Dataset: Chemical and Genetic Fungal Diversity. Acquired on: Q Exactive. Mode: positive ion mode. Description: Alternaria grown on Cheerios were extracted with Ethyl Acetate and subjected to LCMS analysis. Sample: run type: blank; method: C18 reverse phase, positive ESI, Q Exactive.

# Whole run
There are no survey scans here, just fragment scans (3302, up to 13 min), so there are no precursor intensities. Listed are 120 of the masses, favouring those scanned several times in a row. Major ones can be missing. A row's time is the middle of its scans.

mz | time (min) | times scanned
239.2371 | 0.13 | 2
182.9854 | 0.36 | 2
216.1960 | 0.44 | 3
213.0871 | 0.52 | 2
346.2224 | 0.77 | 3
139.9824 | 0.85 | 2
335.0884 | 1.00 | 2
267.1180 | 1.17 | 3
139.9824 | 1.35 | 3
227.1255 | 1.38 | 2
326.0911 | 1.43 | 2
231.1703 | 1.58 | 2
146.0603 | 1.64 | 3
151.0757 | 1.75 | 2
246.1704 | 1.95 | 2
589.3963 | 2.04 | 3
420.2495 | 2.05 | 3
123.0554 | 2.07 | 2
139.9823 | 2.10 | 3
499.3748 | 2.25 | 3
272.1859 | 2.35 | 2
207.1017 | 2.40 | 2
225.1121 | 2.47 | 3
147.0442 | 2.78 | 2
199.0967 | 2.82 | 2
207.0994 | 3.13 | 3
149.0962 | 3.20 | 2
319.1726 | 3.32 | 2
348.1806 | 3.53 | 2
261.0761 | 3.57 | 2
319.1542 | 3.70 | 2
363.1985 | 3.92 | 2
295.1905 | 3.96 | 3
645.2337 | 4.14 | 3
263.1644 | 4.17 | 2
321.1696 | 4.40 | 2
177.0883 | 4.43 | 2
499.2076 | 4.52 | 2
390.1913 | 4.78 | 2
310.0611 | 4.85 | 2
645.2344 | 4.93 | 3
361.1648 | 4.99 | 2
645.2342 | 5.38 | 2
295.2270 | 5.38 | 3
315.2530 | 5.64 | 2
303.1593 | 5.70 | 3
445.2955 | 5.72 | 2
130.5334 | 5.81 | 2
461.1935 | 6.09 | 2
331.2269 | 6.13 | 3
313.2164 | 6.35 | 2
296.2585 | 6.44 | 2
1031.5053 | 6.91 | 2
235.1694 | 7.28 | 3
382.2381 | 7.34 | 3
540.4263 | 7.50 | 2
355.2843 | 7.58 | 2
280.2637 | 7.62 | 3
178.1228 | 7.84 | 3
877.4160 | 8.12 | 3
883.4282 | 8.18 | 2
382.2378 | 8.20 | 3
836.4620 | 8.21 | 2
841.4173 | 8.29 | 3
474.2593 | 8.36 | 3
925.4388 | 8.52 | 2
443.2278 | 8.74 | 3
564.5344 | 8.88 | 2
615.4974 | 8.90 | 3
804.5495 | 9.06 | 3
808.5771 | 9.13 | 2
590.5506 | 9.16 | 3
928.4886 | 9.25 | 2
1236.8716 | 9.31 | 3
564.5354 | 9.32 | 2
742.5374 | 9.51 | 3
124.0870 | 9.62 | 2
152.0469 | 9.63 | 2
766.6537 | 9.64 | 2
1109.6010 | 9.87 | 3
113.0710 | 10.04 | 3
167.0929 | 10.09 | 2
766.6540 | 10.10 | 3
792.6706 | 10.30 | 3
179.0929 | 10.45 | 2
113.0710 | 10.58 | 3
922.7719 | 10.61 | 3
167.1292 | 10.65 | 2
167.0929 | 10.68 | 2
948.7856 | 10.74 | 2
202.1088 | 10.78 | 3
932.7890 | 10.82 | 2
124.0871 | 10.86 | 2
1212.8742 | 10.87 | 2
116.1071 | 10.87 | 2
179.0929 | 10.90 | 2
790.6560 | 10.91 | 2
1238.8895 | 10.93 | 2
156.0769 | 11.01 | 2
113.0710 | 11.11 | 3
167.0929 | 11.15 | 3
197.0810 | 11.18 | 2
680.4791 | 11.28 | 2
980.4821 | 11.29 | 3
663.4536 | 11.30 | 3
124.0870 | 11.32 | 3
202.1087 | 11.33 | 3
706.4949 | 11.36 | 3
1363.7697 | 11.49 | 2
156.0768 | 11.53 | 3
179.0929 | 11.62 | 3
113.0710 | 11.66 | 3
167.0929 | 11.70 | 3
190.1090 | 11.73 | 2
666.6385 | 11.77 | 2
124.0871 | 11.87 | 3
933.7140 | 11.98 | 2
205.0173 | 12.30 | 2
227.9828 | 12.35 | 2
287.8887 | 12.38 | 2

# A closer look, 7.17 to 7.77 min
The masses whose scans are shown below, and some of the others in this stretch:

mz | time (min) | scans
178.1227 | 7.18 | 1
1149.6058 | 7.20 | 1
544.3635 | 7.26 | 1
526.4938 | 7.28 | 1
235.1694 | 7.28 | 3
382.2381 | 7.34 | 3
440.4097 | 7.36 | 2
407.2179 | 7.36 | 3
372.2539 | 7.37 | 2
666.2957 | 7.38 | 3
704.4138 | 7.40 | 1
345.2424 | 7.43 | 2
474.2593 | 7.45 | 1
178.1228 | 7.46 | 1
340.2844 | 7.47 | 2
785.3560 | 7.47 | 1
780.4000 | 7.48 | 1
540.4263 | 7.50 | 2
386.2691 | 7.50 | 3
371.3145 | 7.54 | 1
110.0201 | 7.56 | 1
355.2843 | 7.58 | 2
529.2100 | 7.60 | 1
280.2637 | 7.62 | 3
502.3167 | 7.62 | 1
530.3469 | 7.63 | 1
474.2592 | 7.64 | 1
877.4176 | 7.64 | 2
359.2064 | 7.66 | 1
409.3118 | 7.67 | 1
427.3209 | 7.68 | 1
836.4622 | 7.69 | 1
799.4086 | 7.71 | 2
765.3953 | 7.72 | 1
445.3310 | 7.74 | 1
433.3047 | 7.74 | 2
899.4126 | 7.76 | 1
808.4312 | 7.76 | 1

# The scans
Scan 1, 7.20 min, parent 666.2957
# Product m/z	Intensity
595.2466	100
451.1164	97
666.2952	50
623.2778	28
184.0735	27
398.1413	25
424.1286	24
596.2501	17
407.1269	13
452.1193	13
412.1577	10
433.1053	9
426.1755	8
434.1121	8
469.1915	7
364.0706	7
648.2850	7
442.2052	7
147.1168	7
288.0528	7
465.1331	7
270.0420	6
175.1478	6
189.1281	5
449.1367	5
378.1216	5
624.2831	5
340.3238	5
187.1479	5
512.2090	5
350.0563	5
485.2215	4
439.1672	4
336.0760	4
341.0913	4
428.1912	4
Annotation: Fragments with one fitting formula: 147.1168 C11H15+.

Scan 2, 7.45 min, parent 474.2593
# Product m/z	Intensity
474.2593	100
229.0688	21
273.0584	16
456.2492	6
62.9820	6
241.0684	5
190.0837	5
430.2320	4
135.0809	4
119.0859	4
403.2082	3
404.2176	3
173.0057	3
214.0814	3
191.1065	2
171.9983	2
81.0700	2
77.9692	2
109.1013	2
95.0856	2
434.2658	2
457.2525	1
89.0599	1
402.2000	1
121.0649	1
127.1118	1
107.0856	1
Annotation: Mass differences fit H2O to 456.2492. Fragments with one fitting formula: 135.0809 C9H11O+, 119.0859 C9H11+, 109.1013 C8H13+, 95.0856 C7H11+, 89.0599 C4H9O2+, 81.0700 C6H9+.

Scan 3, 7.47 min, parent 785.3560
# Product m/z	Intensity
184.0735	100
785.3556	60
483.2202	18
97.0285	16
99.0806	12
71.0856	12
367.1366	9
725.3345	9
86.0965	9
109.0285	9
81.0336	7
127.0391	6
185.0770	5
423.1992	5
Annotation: Fragments with one fitting formula: 127.0391 C6H7O3+, 109.0285 C6H5O2+, 99.0806 C6H11O+, 97.0285 C5H5O2+, 86.0965 C5H12N+, 81.0336 C5H5O+, 71.0856 C5H11+.

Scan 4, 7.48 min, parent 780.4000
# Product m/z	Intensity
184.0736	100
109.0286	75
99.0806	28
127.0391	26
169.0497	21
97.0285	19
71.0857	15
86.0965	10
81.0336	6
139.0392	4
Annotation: Fragments with one fitting formula: 169.0497 C8H9O4+, 127.0391 C6H7O3+, 109.0286 C6H5O2+, 99.0806 C6H11O+, 97.0285 C5H5O2+, 86.0965 C5H12N+, 81.0336 C5H5O+, 71.0857 C5H11+.

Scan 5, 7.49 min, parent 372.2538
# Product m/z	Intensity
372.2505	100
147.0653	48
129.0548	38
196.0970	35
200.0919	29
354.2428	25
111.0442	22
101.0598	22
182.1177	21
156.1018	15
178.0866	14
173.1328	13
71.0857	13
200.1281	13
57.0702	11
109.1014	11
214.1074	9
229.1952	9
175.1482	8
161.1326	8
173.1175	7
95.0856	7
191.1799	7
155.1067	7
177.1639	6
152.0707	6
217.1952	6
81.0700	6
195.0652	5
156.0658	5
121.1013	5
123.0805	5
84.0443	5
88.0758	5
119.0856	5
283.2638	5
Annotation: Mass differences fit H2O to 354.2428. Fragments with one fitting formula: 173.1328 C13H17+, 173.1175 C9H17O3+, 161.1326 C12H17+, 156.1018 C8H14NO2+, 156.0658 C7H10NO3+, 155.1067 C9H15O2+, 152.0707 C8H10NO2+, 147.0653 C6H11O4+, 129.0548 C6H9O3+, 123.0805 C8H11O+, 121.1013 C9H13+, 119.0856 C9H11+, 111.0442 C6H7O2+, 109.1014 C8H13+, 101.0598 C5H9O2+, 95.0856 C7H11+, 88.0758 C4H10NO+, 84.0443 C4H6NO+, 81.0700 C6H9+, 71.0857 C5H11+, 57.0702 C4H9+.

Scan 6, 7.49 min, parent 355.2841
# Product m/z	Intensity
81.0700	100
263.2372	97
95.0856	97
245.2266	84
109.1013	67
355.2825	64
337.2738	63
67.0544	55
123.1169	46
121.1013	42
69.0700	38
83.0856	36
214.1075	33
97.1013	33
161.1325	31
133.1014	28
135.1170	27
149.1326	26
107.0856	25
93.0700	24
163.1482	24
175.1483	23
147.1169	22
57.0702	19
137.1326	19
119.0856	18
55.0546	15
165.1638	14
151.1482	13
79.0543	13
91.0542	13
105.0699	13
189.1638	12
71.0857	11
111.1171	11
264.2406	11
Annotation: C21H39O4+; most likely C21H38O4 as [M+H]+. No structure assigned. Estimated probability 0.97.
Peak assignments: 55.0546 = C4H7+; 57.0702 = C4H9+; 67.0544 = C5H7+; 69.0700 = C5H9+; 71.0857 = C5H11+; 79.0543 = C6H7+; 81.0700 = C6H9+; 83.0856 = C6H11+; 91.0542 = C7H7+; 93.0700 = C7H9+; 95.0856 = C7H11+; 97.1013 = C7H13+; 105.0699 = C8H9+; 107.0856 = C8H11+; 109.1013 = C8H13+; 111.1171 = C8H15+; 119.0856 = C9H11+; 121.1013 = C9H13+; 123.1169 = C9H15+; 133.1014 = C10H13+; 135.1170 = C10H15+; 137.1326 = C10H17+; 147.1169 = C11H15+; 149.1326 = C11H17+; 151.1482 = C11H19+; 161.1325 = C12H17+; 163.1482 = C12H19+ (loss of C9H20O4); 165.1638 = C12H21+ (loss of C9H18O4); 175.1483 = C13H19+; 189.1638 = C14H21+; 245.2266 = C18H29+; 263.2372 = C18H31O+ (loss of C3H8O3); 337.2738 = C21H37O3+ (loss of H2O); 355.2825 = C21H39O4+ (precursor)

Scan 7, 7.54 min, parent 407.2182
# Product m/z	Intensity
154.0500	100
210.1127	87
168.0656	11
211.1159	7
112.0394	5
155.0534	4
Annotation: Fragments with one fitting formula: 168.0656 C8H10NO3+, 154.0500 C7H8NO3+.

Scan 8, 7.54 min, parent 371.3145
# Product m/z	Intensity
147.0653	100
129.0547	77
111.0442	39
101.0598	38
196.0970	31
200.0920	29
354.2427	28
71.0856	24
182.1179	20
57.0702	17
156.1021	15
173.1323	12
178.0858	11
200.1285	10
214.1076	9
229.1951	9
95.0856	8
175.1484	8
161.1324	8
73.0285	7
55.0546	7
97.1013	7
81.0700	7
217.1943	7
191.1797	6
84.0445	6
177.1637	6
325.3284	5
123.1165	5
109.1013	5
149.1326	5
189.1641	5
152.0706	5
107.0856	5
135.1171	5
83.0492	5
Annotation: [M+H]+ of C22H42O4, probably Di(2-ethylhexyl) adipate, CCCCC(CC)COC(=O)CCCCC(=O)OCC(CC)CCCC. Estimated probability 0.81.
Peak assignments: 55.0546 = C4H7+; 57.0702 = C4H9+ (*CCCC); 71.0856 = C5H11+; 73.0285 = C3H5O2+; 81.0700 = C6H9+; 83.0492 = C5H7O+; 95.0856 = C7H11+; 97.1013 = C7H13+; 101.0598 = C5H9O2+; 107.0856 = C8H11+; 109.1013 = C8H13+; 111.0442 = C6H7O2+; 123.1165 = C9H15+; 129.0547 = C6H9O3+; 135.1171 = C10H15+; 147.0653 = C6H11O4+; 149.1326 = C11H17+; 161.1324 = C12H17+; 173.1323 = C13H17+; 175.1484 = C13H19+; 177.1637 = C13H21+; 189.1641 = C14H21+; 191.1797 = C14H23+
Candidates for C22H42O4 [M+H]+, with the chance of each: 0.81 Di(2-ethylhexyl) adipate, CCCCC(CC)COC(=O)CCCCC(=O)OCC(CC)CCCC; 0.19 none of these

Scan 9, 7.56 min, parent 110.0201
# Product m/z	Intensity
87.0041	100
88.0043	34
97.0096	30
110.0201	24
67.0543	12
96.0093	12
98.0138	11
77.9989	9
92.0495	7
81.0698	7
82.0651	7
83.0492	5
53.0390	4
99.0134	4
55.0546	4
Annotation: Likely inorganic or metal-containing ion. This scan alone may not settle the call. Estimated probability 0.89.

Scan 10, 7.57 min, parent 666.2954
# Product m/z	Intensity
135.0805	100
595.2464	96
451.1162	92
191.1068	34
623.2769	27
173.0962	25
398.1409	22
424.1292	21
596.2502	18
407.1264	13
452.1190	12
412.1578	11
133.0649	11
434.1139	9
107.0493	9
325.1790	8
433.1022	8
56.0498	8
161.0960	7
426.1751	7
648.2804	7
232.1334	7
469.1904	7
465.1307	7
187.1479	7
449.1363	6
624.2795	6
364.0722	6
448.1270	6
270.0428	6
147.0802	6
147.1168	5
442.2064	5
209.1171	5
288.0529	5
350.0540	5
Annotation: Fragments with one fitting formula: 147.1168 C11H15+, 147.0802 C10H11O+, 135.0805 C9H11O+, 107.0493 C7H7O+, 56.0498 C3H6N+.

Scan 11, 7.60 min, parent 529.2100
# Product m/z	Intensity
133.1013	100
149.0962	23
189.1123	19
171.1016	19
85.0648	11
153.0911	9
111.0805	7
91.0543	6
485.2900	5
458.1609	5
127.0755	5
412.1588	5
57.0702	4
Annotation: Fragments with one fitting formula: 171.1016 C9H15O3+, 153.0911 C9H13O2+, 149.0962 C10H13O+, 133.1013 C10H13+, 111.0805 C7H11O+, 91.0543 C7H7+, 85.0648 C5H9O+. Ranked ion formulas (unconfirmed): C28H34ClN2O6+, score 0.15.

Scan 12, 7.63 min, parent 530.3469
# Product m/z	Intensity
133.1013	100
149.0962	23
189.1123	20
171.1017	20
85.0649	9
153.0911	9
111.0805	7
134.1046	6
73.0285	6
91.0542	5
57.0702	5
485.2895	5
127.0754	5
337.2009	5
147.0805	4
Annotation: C31H48NO6+; most likely C31H44O6 as [M+NH4]+. No structure assigned. Estimated probability 0.89. Class: Benzene and substituted derivatives.
Peak assignments: 57.0702 = C4H9+; 73.0285 = C3H5O2+; 85.0649 = C5H9O+; 91.0542 = C7H7+; 111.0805 = C7H11O+; 127.0754 = C7H11O2+; 133.1013 = C10H13+; 147.0805 = C10H11O+; 149.0962 = C10H13O+; 153.0911 = C9H13O2+; 171.1017 = C9H15O3+; 189.1123 = C9H17O4+; 337.2009 = C19H29O5+ (loss of C12H19NO); 485.2895 = C29H41O6+ (loss of C2H7N)

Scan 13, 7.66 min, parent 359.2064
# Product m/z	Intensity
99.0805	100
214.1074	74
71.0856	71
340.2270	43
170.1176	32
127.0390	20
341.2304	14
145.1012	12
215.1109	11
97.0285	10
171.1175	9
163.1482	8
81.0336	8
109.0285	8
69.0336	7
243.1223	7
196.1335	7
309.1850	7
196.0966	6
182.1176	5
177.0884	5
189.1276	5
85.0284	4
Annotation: Ion formula C18H31O7+; adduct and structure open. This scan alone may not settle the call. Estimated probability 0.96.
Peak assignments: 69.0336 = C4H5O+; 71.0856 = C5H11+; 81.0336 = C5H5O+; 85.0284 = C4H5O2+; 97.0285 = C5H5O2+; 99.0805 = C6H11O+; 109.0285 = C6H5O2+; 127.0390 = C6H7O3+; 145.1012 = C11H13+; 163.1482 = C12H19+ (loss of C6H12O7); 171.1175 = C13H15+; 189.1276 = C13H17O+; 243.1223 = C12H19O5+ (loss of C6H12O2)

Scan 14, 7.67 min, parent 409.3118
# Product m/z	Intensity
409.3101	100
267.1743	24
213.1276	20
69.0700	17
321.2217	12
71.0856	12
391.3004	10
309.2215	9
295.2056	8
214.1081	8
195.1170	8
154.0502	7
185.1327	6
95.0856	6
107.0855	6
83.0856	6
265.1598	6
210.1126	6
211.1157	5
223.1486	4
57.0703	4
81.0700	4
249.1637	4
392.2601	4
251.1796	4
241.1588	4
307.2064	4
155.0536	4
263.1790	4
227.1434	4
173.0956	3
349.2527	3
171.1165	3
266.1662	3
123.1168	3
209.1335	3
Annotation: Tentative composition C28H41O2+. This scan alone may not settle the call. Estimated probability 0.78.
Peak assignments: 57.0703 = C4H9+; 69.0700 = C5H9+; 71.0856 = C5H11+; 81.0700 = C6H9+; 83.0856 = C6H11+; 95.0856 = C7H11+; 107.0855 = C8H11+; 123.1168 = C9H15+; 171.1165 = C13H15+; 173.0956 = C12H13O+; 185.1327 = C14H17+; 195.1170 = C15H15+; 209.1335 = C16H17+; 213.1276 = C15H17O+ (loss of C13H24O); 223.1486 = C17H19+ (loss of C11H22O2); 227.1434 = C16H19O+ (loss of C12H22O); 241.1588 = C17H21O+ (loss of C11H20O); 249.1637 = C19H21+ (loss of C9H20O2); 251.1796 = C19H23+ (loss of C9H18O2); 263.1790 = C20H23+ (loss of C8H18O2); 265.1598 = C19H21O+ (loss of C9H20O); 266.1662 = C19H22O+•; 267.1743 = C19H23O+ (loss of C9H18O); 295.2056 = C21H27O+ (loss of C7H14O); 307.2064 = C22H27O+ (loss of C6H14O); 309.2215 = C22H29O+ (loss of C6H12O); 321.2217 = C23H29O+ (loss of C5H12O); 349.2527 = C25H33O+ (loss of C3H8O); 391.3004 = C28H39O+ (loss of H2O); 409.3101 = C28H41O2+ (precursor)

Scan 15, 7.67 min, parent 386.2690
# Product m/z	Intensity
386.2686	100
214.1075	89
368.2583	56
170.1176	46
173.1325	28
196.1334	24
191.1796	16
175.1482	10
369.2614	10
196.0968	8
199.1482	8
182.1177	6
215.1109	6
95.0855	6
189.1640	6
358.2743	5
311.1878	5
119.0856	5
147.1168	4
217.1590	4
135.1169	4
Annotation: C24H36NO3+; most likely C24H35NO3 as [M+H]+. No structure assigned. Estimated probability 0.92.
Peak assignments: 95.0855 = C7H11+; 119.0856 = C9H11+; 135.1169 = C10H15+; 147.1168 = C11H15+; 170.1176 = C9H16NO2+; 173.1325 = C13H17+; 175.1482 = C13H19+; 182.1177 = C10H16NO2+; 189.1640 = C14H21+ (loss of C10H15NO3); 191.1796 = C14H23+ (loss of C10H13NO3); 196.0968 = C10H14NO3+ (loss of C14H22); 196.1334 = C11H18NO2+ (loss of C13H18O); 199.1482 = C15H19+ (loss of C9H17NO3); 217.1590 = C15H21O+ (loss of C9H15NO2); 358.2743 = C23H36NO2+ (loss of CO); 368.2583 = C24H34NO2+ (loss of H2O); 386.2686 = C24H36NO3+ (precursor)

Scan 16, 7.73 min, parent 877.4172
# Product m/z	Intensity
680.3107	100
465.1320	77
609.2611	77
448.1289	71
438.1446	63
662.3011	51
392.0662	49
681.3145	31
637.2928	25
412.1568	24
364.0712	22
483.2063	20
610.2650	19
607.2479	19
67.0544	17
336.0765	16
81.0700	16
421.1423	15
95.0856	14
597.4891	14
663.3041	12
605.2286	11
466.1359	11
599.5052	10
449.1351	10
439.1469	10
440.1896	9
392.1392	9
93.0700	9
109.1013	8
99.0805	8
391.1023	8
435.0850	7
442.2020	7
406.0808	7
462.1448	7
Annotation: Fragments with one fitting formula: 109.1013 C8H13+, 99.0805 C6H11O+, 95.0856 C7H11+, 93.0700 C7H9+, 81.0700 C6H9+, 67.0544 C5H7+.

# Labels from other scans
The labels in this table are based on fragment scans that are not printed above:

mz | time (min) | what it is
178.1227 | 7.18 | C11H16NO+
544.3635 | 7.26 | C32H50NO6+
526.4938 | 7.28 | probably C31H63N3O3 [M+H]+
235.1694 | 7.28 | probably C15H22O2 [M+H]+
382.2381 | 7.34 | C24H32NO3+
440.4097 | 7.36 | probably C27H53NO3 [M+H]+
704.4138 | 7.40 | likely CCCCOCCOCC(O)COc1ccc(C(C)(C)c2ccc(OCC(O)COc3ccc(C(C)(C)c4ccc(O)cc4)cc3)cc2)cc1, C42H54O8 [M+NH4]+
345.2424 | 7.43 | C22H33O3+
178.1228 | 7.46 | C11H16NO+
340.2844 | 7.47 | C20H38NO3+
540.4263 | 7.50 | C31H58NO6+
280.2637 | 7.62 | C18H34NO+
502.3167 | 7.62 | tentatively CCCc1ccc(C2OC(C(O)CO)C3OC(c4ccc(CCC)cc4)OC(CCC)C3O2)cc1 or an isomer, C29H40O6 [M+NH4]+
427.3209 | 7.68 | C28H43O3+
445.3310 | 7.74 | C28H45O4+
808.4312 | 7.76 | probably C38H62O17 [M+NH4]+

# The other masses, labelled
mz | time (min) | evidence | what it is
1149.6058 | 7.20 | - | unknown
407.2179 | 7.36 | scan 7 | unknown
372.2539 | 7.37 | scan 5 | unknown
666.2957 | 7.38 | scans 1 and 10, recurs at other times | unknown (perhaps background, or a peak's tail)
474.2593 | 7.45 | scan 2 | unknown
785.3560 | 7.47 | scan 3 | unknown
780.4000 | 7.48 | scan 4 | unknown
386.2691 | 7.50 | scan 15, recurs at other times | probably C24H35NO3 [M+H]+ (perhaps background, or a peak's tail)
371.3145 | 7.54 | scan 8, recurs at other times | likely Di(2-ethylhexyl) adipate, C22H42O4 [M+H]+, usually a lab contaminant (perhaps background, or a peak's tail)
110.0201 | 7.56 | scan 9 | probably an inorganic or metal-containing ion
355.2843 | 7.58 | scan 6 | probably C21H38O4 [M+H]+
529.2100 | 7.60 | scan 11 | unknown
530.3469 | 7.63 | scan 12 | probably C31H44O6 [M+NH4]+
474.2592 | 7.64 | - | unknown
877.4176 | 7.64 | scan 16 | unknown
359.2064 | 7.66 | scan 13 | probably C18H31O7+
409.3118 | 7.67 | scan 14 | tentatively C28H41O2+
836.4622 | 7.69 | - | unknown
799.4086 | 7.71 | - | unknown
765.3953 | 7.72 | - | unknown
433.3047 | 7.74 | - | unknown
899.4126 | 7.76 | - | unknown